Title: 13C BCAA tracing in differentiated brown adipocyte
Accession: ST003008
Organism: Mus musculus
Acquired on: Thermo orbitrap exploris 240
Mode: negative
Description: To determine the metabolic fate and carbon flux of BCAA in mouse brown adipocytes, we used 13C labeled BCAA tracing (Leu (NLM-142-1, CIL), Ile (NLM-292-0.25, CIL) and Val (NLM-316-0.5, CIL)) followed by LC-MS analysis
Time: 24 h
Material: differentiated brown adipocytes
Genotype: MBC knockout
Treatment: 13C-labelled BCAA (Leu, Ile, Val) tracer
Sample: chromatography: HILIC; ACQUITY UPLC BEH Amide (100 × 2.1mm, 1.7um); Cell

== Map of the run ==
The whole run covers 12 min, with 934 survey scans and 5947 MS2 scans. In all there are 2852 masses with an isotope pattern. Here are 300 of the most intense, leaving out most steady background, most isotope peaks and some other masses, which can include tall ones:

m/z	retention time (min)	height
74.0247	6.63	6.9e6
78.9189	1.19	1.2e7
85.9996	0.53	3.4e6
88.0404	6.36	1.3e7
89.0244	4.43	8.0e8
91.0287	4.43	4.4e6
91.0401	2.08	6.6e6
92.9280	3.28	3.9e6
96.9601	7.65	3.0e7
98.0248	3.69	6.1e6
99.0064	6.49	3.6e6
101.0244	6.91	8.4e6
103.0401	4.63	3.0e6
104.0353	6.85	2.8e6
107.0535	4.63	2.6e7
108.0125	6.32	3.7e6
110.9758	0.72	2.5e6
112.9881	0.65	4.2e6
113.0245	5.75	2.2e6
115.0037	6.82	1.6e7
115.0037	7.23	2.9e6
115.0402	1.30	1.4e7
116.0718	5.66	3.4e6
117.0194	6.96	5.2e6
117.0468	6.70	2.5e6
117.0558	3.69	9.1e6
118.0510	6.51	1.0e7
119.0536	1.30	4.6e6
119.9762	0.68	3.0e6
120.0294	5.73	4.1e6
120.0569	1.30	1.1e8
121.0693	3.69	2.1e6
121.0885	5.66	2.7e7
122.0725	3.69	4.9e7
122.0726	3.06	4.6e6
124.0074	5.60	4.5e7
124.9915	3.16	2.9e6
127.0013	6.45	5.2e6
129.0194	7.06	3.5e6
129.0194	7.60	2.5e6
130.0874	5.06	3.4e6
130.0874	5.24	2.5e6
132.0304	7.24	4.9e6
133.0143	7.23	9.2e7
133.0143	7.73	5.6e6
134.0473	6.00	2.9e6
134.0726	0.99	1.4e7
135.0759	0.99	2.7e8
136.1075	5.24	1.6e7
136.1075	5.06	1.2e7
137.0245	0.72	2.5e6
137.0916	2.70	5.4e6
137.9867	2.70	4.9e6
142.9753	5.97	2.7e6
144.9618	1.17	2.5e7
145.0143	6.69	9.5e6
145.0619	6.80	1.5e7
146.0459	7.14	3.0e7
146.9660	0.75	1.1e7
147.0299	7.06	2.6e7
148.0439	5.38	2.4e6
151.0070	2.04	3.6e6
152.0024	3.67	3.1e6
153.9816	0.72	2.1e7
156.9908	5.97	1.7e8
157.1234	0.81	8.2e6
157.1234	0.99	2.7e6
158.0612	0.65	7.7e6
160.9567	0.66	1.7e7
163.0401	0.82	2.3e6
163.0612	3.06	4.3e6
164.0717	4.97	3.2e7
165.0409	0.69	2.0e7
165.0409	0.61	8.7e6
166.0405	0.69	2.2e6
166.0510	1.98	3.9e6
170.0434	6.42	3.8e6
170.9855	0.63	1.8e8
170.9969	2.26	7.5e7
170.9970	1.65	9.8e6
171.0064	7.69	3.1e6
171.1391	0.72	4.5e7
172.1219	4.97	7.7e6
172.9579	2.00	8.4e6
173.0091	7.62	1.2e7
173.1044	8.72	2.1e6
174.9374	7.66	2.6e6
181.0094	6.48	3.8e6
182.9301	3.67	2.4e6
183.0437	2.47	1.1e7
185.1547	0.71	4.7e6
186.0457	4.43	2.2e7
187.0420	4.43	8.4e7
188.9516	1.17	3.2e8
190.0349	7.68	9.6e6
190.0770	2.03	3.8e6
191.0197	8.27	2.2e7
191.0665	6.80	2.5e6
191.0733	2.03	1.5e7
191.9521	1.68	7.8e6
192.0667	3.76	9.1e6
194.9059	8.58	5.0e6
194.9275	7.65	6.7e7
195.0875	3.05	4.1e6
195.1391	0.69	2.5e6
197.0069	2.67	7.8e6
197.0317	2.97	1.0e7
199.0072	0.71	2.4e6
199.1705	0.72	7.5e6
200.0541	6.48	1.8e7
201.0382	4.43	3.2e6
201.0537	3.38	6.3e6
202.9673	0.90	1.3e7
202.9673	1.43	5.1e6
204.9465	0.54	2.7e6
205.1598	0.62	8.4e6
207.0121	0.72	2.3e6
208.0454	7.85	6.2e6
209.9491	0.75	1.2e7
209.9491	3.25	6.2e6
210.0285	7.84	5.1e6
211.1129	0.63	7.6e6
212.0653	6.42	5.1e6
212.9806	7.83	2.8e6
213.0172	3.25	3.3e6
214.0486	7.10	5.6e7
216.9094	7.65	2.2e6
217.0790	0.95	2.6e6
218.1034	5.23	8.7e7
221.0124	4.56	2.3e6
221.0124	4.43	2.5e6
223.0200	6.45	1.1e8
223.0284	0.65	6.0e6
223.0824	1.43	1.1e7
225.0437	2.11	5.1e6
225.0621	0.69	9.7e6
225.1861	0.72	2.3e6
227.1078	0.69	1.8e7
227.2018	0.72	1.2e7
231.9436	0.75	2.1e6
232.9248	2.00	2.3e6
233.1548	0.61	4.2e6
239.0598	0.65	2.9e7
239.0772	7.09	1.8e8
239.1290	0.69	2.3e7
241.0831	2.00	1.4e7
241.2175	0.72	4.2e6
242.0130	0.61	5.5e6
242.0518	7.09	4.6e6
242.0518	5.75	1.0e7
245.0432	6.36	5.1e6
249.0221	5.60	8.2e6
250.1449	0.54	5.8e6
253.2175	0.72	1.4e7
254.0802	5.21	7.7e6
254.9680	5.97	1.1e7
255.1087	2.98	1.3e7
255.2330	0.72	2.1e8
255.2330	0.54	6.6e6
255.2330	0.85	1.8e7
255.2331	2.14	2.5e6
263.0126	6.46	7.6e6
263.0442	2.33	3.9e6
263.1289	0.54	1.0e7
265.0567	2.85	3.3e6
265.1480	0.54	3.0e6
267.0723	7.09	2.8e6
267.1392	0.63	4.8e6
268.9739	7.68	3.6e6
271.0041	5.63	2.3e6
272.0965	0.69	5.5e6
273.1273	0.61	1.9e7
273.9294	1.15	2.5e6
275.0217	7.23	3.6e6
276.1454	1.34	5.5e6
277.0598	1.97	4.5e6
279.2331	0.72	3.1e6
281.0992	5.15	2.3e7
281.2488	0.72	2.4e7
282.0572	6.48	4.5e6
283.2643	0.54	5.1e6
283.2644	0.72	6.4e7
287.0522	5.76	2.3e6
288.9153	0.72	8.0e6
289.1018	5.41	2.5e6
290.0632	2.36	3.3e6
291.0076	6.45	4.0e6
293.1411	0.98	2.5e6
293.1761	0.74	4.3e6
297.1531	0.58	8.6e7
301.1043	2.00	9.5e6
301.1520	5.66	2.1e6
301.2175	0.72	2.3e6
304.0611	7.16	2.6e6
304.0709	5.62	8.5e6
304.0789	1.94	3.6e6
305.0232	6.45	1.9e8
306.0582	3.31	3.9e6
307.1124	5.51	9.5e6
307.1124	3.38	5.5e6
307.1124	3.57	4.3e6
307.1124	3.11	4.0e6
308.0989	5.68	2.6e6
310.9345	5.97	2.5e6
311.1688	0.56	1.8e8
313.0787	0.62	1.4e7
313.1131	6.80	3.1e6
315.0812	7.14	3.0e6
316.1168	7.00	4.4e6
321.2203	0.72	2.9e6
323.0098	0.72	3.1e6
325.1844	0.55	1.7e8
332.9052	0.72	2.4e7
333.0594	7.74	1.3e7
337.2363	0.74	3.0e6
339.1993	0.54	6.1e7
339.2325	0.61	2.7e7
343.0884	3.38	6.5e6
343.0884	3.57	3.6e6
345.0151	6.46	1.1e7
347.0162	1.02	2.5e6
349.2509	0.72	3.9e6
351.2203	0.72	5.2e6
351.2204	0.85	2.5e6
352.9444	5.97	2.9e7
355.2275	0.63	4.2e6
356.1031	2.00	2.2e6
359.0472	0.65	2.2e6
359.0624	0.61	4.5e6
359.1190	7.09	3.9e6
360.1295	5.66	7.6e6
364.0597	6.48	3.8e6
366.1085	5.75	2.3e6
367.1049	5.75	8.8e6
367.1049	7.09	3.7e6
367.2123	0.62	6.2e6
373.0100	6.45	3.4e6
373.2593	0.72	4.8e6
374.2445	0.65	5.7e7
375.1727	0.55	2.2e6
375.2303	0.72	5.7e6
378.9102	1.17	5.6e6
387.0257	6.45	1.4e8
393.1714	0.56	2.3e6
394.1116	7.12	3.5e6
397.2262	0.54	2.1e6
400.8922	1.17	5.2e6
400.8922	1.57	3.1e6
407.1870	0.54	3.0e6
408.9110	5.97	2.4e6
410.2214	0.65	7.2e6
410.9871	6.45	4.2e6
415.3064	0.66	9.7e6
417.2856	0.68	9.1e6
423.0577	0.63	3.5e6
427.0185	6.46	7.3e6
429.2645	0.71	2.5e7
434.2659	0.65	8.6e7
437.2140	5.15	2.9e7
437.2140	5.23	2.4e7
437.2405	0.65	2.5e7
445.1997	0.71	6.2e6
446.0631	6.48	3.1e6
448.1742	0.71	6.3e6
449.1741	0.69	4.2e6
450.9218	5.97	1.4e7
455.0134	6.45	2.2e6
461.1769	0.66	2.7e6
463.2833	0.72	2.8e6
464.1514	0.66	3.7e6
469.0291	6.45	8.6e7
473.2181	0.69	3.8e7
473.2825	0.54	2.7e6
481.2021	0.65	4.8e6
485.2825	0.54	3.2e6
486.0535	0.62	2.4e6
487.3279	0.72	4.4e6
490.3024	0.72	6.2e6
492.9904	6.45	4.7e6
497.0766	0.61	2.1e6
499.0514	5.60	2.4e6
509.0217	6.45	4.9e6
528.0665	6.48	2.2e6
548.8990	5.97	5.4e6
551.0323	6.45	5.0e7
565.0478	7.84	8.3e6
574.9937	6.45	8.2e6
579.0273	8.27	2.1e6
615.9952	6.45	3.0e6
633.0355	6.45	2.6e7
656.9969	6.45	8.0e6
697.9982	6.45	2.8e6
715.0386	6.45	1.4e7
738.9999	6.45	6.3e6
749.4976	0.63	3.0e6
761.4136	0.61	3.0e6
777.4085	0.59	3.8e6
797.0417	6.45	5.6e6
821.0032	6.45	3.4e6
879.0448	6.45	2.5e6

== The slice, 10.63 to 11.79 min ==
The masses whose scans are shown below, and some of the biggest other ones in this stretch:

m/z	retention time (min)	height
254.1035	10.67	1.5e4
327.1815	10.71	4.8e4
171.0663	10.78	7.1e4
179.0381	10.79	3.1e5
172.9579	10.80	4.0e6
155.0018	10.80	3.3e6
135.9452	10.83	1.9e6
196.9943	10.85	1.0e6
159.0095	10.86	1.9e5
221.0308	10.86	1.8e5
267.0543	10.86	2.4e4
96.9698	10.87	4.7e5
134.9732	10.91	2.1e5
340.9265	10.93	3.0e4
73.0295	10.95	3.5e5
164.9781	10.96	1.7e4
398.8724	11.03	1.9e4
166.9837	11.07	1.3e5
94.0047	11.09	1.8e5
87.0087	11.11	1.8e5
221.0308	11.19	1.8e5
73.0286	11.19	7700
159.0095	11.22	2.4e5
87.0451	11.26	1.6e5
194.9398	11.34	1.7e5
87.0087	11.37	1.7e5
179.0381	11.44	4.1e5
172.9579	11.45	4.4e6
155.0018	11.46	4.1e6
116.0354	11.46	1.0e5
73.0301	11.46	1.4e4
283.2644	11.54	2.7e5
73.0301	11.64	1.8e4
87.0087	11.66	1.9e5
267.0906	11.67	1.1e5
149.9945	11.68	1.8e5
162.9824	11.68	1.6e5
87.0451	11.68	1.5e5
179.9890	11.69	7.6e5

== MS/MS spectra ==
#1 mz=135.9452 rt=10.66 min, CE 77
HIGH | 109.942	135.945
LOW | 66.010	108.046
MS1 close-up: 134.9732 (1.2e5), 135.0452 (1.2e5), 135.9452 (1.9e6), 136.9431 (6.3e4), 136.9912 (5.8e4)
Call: Likely inorganic or metal-containing ion.

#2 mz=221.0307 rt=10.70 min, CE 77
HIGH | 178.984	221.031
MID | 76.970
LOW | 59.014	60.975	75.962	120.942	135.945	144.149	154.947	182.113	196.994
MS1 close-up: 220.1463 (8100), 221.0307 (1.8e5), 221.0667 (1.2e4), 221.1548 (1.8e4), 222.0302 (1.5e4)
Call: Likely inorganic or metal-containing ion.

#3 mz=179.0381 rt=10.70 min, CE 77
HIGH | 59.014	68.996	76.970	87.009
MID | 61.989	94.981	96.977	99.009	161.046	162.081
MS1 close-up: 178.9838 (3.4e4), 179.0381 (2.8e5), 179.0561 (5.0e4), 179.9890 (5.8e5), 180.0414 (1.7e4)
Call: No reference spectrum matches. Ranked ion formulas (unconfirmed): C6H11O4S-, score 0.94. Assuming C6H11O4S-: assigned product ions: 99.009 C4H3O3-, 94.981 CH3O3S-, 87.009 C3H3O3-, 76.970 CHO2S-, 59.014 C2H3O2-.

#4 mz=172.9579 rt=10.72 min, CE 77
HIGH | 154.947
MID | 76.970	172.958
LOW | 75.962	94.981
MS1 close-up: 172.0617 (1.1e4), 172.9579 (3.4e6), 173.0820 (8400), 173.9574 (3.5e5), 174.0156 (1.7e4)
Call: Likely inorganic or metal-containing ion.

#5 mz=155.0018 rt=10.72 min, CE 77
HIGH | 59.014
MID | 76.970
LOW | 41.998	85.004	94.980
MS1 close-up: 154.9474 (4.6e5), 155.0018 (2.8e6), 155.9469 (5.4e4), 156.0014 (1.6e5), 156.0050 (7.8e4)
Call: Best ion formula, uncertain: C3H7O5S-. This spectrum alone may not be enough to confirm it.
Ranked candidates for C3H8O5S [M-H]-:
  LLQ, O=S(=O)(O)CC(O)CO, p=0.45
  2,2-dihydroxypropane-1-sulfonic acid, CC(O)(O)CS(=O)(=O)O, p=0.03
  none of these, p=0.52
Peak assignments:
  94.980 CH3O3S- loss of C2H4O2
  76.970 CHO2S- loss of C2H6O3
  59.014 C2H3O2- loss of CH4O3S

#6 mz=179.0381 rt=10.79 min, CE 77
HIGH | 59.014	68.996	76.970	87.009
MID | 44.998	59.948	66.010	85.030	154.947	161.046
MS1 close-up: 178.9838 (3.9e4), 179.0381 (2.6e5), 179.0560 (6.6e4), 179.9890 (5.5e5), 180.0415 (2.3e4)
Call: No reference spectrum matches. Ranked ion formulas (unconfirmed): C6H11O4S-, score 0.83. The first would be C6H12O4S as [M-H]-. Assuming C6H11O4S-: assigned product ions: 87.009 C3H3O3-, 85.030 C4H5O2-, 76.970 CHO2S-, 59.014 C2H3O2-, 44.998 CHO2-.

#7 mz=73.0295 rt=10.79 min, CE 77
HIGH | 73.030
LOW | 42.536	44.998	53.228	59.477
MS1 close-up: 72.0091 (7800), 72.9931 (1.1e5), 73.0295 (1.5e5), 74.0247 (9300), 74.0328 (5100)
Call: Ion formula C3H5O2-; adduct and structure open. A better scan would help confirm this.
Ranked candidates for C3H6O2 [M-H]-:
  propionate, CCC(=O)O, p=0.09
  Hydroxyacetone, CC(=O)CO, p=0.04
  none of these, p=0.87
Peak assignments:
  73.030 precursor
  44.998 CHO2- loss of C2H4

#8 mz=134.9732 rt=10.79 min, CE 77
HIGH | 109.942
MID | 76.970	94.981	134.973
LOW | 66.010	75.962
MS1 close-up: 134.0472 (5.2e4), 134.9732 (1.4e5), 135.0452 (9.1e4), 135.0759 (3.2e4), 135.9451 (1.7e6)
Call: Likely inorganic or metal-containing ion.

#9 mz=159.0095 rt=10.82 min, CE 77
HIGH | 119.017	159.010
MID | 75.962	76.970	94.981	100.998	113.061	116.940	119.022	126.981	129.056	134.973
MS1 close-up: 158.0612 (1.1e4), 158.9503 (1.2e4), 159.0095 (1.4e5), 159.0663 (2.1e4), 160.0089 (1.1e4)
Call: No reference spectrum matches. No confident formula.

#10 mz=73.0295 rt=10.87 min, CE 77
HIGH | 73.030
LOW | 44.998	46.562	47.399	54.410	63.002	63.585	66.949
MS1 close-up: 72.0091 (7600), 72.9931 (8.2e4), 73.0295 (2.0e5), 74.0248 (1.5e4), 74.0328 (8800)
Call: Ion formula C3H5O2-; adduct and structure open.
Ranked candidates for C3H6O2 [M-H]-:
  propionate, CCC(=O)O, p=0.10
  Hydroxyacetone, CC(=O)CO, p=0.04
  Methyl acetate, COC(C)=O, p=0.03
  none of these, p=0.83
Peak assignments:
  73.030 precursor
  44.998 CHO2- loss of C2H4

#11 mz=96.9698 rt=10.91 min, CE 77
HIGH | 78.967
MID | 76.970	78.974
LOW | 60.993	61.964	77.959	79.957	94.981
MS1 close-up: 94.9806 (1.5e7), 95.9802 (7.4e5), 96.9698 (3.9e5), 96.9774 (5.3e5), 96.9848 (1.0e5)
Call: Likely inorganic or metal-containing ion. The spectrum may be mixed.

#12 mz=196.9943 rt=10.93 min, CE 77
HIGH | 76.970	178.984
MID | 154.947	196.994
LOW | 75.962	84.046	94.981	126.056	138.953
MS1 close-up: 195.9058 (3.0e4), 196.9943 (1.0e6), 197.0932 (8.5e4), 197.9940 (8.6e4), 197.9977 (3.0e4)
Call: Likely inorganic or metal-containing ion.

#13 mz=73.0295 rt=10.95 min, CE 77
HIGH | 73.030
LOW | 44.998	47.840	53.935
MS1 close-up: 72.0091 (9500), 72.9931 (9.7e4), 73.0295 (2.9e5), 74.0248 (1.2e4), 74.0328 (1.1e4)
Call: Ion formula C3H5O2-; adduct and structure open.
Ranked candidates for C3H6O2 [M-H]-:
  propionate, CCC(=O)O, p=0.10
  Hydroxyacetone, CC(=O)CO, p=0.04
  none of these, p=0.86
Peak assignments:
  73.030 precursor
  44.998 CHO2- loss of C2H4

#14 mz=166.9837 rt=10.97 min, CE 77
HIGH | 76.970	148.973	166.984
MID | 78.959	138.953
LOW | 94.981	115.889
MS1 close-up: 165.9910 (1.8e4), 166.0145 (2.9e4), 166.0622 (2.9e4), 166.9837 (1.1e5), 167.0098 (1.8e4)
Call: Likely inorganic or metal-containing ion.

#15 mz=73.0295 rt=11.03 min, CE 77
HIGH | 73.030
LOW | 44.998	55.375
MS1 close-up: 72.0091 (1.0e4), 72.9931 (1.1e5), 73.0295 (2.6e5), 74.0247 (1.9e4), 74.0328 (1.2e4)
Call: Ion formula C3H5O2-; adduct and structure open. A better scan would help confirm this.
Ranked candidates for C3H6O2 [M-H]-:
  propionate, CCC(=O)O, p=0.09
  Hydroxyacetone, CC(=O)CO, p=0.05
  Methyl acetate, COC(C)=O, p=0.03
  none of these, p=0.83
Peak assignments:
  73.030 precursor
  44.998 CHO2- loss of C2H4

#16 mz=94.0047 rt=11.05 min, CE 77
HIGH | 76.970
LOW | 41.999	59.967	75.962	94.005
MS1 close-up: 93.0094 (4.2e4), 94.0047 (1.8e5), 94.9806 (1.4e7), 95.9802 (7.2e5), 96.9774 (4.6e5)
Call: Likely inorganic or metal-containing ion.

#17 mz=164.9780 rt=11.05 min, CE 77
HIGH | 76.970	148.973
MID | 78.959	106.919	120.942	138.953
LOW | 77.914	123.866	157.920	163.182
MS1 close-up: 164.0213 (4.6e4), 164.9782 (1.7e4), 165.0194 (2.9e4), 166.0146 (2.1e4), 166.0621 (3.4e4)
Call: Likely inorganic or metal-containing ion. The spectrum may be mixed.

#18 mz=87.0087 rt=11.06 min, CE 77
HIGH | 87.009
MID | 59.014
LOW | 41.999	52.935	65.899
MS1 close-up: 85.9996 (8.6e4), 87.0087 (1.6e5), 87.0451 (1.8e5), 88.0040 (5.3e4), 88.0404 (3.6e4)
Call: Ion formula C3H3O3-; adduct and structure open. The spectrum may be mixed.

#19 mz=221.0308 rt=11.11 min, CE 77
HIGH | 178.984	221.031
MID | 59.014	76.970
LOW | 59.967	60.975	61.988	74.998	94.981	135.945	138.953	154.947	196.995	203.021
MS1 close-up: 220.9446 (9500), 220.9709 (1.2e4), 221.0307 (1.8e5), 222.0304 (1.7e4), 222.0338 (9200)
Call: Likely inorganic or metal-containing ion.

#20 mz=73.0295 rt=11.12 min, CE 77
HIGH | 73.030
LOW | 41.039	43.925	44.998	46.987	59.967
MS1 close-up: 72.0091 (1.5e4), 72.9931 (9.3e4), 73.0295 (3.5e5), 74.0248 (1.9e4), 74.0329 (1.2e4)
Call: Ion formula C3H5O2-; adduct and structure open.
Ranked candidates for C3H6O2 [M-H]-:
  propionate, CCC(=O)O, p=0.28
  none of these, p=0.72
Peak assignments:
  73.030 precursor
  44.998 CHO2- loss of C2H4

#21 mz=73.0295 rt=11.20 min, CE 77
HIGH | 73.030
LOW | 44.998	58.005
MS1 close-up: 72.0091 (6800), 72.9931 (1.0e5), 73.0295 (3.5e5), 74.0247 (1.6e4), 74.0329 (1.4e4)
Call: Ion formula C3H5O2-; adduct and structure open.
Ranked candidates for C3H6O2 [M-H]-:
  propionate, CCC(=O)O, p=0.11
  1-methoxyethenol, C=C(O)OC, p=0.06
  none of these, p=0.83
Peak assignments:
  73.030 precursor
  44.998 CHO2- loss of C2H4

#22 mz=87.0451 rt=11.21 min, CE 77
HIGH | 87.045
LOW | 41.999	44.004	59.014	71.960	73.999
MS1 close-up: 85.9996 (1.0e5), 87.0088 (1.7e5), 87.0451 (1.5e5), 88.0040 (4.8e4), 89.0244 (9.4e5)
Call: Best ion formula, uncertain: C4H7O2-. The spectrum may be mixed.

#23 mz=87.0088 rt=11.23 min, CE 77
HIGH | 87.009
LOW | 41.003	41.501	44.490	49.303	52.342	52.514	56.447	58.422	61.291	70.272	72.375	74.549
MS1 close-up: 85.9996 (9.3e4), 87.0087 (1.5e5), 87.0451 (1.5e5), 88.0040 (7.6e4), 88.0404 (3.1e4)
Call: Ion formula C3H3O3-; adduct and structure open. A better scan would help confirm this. The spectrum may be mixed.

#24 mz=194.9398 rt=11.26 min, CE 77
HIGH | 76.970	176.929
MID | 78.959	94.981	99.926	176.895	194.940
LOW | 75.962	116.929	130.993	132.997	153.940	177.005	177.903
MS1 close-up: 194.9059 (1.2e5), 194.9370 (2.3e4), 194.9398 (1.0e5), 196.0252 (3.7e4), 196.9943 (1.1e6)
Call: Likely inorganic or metal-containing ion. The spectrum may be mixed.

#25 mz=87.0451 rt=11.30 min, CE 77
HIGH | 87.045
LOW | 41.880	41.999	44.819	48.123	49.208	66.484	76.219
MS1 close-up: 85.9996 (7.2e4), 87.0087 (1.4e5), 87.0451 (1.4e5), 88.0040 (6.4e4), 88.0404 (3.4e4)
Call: Ion formula C4H7O2-; adduct and structure open. A better scan would help confirm this. The spectrum may be mixed.

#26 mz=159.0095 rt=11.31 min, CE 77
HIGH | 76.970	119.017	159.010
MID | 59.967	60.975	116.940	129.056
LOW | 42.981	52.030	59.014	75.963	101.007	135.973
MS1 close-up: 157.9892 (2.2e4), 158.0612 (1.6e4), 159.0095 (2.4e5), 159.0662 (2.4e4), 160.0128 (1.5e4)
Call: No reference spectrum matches. No confident formula.

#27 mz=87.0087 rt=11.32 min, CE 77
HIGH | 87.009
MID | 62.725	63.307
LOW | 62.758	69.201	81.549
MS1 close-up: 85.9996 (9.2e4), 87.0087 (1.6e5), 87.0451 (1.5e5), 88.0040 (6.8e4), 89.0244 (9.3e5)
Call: Best ion formula, uncertain: C3H3O3-. A better scan would help confirm this. The spectrum may be mixed.

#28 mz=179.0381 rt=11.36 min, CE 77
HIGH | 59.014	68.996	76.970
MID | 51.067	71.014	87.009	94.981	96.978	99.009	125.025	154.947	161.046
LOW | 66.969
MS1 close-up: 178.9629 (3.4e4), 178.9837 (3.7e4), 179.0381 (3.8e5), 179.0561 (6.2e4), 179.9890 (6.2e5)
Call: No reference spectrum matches. No confident formula. Low-mass fragments fit 87.009 C3H3O3-, 71.014 C3H3O2-, 59.014 C2H3O2-.

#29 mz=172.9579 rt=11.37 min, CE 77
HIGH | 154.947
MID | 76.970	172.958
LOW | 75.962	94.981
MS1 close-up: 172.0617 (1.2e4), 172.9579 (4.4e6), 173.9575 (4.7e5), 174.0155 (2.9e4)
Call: Likely inorganic or metal-containing ion.

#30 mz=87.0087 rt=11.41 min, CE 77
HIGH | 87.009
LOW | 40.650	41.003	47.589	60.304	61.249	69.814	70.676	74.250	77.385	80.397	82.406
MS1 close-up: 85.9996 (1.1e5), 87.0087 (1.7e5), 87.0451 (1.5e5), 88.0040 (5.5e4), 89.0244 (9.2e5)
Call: Ion formula C3H3O3-; adduct and structure open. A better scan would help confirm this.

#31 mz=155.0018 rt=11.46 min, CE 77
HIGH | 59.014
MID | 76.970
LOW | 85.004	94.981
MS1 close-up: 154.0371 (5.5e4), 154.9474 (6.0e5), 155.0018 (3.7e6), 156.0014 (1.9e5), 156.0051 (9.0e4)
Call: Best ion formula, uncertain: C3H7O5S-. This spectrum alone may not be enough to confirm it.
Ranked candidates for C3H8O5S [M-H]-:
  LLQ, O=S(=O)(O)CC(O)CO, p=0.45
  2,2-dihydroxypropane-1-sulfonic acid, CC(O)(O)CS(=O)(=O)O, p=0.03
  none of these, p=0.52
Peak assignments:
  76.970 CHO2S- loss of C2H6O3
  59.014 C2H3O2- loss of CH4O3S

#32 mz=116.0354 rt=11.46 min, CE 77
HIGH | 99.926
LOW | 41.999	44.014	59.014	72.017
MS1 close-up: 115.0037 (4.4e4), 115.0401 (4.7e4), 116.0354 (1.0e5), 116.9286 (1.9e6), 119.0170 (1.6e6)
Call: Likely formula C4H7NO3 ([M-H]-, ion C4H6NO3-). Much of the strong signal is not assigned to this ion.

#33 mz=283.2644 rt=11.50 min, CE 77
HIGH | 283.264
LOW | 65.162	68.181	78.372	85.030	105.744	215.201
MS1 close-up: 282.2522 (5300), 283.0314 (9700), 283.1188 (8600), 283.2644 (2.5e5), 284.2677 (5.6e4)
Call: Best ion formula, uncertain: C18H35O2-. A better scan would help confirm this.

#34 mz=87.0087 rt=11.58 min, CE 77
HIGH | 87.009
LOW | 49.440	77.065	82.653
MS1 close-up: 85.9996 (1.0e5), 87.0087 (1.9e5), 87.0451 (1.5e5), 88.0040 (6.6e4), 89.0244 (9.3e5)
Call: Ion formula C3H3O3-; adduct and structure open. A better scan would help confirm this.

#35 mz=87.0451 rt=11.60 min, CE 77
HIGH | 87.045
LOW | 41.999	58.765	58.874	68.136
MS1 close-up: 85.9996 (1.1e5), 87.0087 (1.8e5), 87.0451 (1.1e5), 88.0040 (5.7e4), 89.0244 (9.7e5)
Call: Ion formula C4H7O2-; adduct and structure open. A better scan would help confirm this. The spectrum may be mixed.

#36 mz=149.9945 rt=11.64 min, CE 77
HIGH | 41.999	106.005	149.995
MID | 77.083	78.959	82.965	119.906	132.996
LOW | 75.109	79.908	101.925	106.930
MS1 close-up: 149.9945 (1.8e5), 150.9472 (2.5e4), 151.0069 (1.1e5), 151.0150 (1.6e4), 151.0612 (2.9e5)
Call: Likely formula C5HN3O3 ([M-H]-, ion C5N3O3-).

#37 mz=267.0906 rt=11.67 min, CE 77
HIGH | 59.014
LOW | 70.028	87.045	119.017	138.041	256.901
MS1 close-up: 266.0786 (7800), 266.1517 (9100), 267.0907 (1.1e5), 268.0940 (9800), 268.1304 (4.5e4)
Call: Best ion formula, uncertain: C10H19O6S-. A better scan would help confirm this.
Peak assignments:
  119.017 C4H7O2S- loss of C6H12O4
  87.045 C4H7O2- loss of C6H12O4S
  59.014 C2H3O2-

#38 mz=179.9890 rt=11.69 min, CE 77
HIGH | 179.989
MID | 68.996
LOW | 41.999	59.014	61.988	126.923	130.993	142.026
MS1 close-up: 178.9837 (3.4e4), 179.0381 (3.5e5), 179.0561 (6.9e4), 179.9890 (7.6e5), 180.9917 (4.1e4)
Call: Likely formula C3HF6NO ([M-H]-, ion C3F6NO-).
Ranked candidates for C3HF6NO [M-H]-:
  N-(1,1,1,3,3,3-hexafluoropropan-2-ylidene)hydroxylamine, ON=C(C(F)(F)F)C(F)(F)F, p=0.29
  2,2,2-trifluoro-N-(trifluoromethyl)acetamide, O=C(NC(F)(F)F)C(F)(F)F, p=0.28
  none of these, p=0.43
Peak assignments:
  179.989 precursor
  130.993 C3F5- loss of FNO
  68.996 CF3- loss of C2F3NO
  41.999 CNO- loss of C2F6

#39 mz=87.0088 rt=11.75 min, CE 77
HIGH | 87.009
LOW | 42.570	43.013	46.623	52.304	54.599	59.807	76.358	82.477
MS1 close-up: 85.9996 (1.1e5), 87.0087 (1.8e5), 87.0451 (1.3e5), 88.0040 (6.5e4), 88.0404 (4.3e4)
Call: Ion formula C3H3O3-; adduct and structure open. A better scan would help confirm this.

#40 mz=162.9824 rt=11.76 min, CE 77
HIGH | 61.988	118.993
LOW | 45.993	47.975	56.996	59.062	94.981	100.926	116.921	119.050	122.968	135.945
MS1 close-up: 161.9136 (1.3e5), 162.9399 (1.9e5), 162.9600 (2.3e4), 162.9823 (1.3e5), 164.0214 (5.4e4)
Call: Best ion formula, uncertain: C3F5O2-. This spectrum alone may not be enough to confirm it. Much of the strong signal is not assigned to this ion. The spectrum may be mixed.

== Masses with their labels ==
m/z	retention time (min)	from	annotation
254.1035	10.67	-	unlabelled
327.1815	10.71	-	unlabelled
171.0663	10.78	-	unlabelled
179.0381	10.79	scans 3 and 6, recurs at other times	unlabelled (perhaps background, or a peak's tail)
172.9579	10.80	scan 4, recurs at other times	probably an inorganic or metal-containing ion (perhaps background, or a peak's tail)
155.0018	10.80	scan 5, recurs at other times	tentatively C3H7O5S- (perhaps background, or a peak's tail)
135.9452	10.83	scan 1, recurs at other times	probably an inorganic or metal-containing ion (perhaps background, or a peak's tail)
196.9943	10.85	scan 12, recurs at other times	probably an inorganic or metal-containing ion (perhaps background, or a peak's tail)
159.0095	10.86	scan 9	unlabelled
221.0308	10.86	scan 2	probably an inorganic or metal-containing ion
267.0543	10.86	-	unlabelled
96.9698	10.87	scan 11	probably an inorganic or metal-containing ion
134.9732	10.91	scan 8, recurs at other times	probably an inorganic or metal-containing ion (perhaps background, or a peak's tail)
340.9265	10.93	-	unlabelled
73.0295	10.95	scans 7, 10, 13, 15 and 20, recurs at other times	probably C3H5O2- (perhaps background, or a peak's tail)
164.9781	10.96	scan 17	probably an inorganic or metal-containing ion
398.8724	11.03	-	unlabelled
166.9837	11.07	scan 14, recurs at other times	probably an inorganic or metal-containing ion (perhaps background, or a peak's tail)
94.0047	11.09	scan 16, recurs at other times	probably an inorganic or metal-containing ion (perhaps background, or a peak's tail)
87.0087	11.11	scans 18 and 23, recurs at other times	probably C3H3O3- (the spectrum may be mixed) (perhaps background, or a peak's tail)
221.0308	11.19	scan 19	probably an inorganic or metal-containing ion
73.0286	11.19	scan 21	C3H5O2-
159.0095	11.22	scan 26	unlabelled
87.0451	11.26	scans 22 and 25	tentatively C4H7O2- (the spectrum may be mixed)
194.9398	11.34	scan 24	probably an inorganic or metal-containing ion
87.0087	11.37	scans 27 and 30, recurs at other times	tentatively C3H3O3- (the spectrum may be mixed) (perhaps background, or a peak's tail)
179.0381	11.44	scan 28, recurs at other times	unlabelled (perhaps background, or a peak's tail)
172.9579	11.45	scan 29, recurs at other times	probably an inorganic or metal-containing ion (perhaps background, or a peak's tail)
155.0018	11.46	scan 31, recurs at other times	tentatively C3H7O5S- (perhaps background, or a peak's tail)
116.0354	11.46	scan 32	probably C4H7NO3 [M-H]- (the spectrum may be mixed)
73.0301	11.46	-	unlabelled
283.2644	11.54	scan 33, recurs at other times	tentatively C18H35O2- (perhaps background, or a peak's tail)
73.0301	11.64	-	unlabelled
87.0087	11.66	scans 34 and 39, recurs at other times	probably C3H3O3- (perhaps background, or a peak's tail)
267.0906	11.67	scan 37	tentatively C10H19O6S-
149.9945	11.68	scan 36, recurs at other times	probably C5HN3O3 [M-H]- (perhaps background, or a peak's tail)
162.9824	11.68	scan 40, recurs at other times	tentatively C3F5O2- (the spectrum may be mixed) (perhaps background, or a peak's tail)
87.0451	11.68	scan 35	probably C4H7O2- (the spectrum may be mixed)
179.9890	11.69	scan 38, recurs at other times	probably C3HF6NO [M-H]- (perhaps background, or a peak's tail)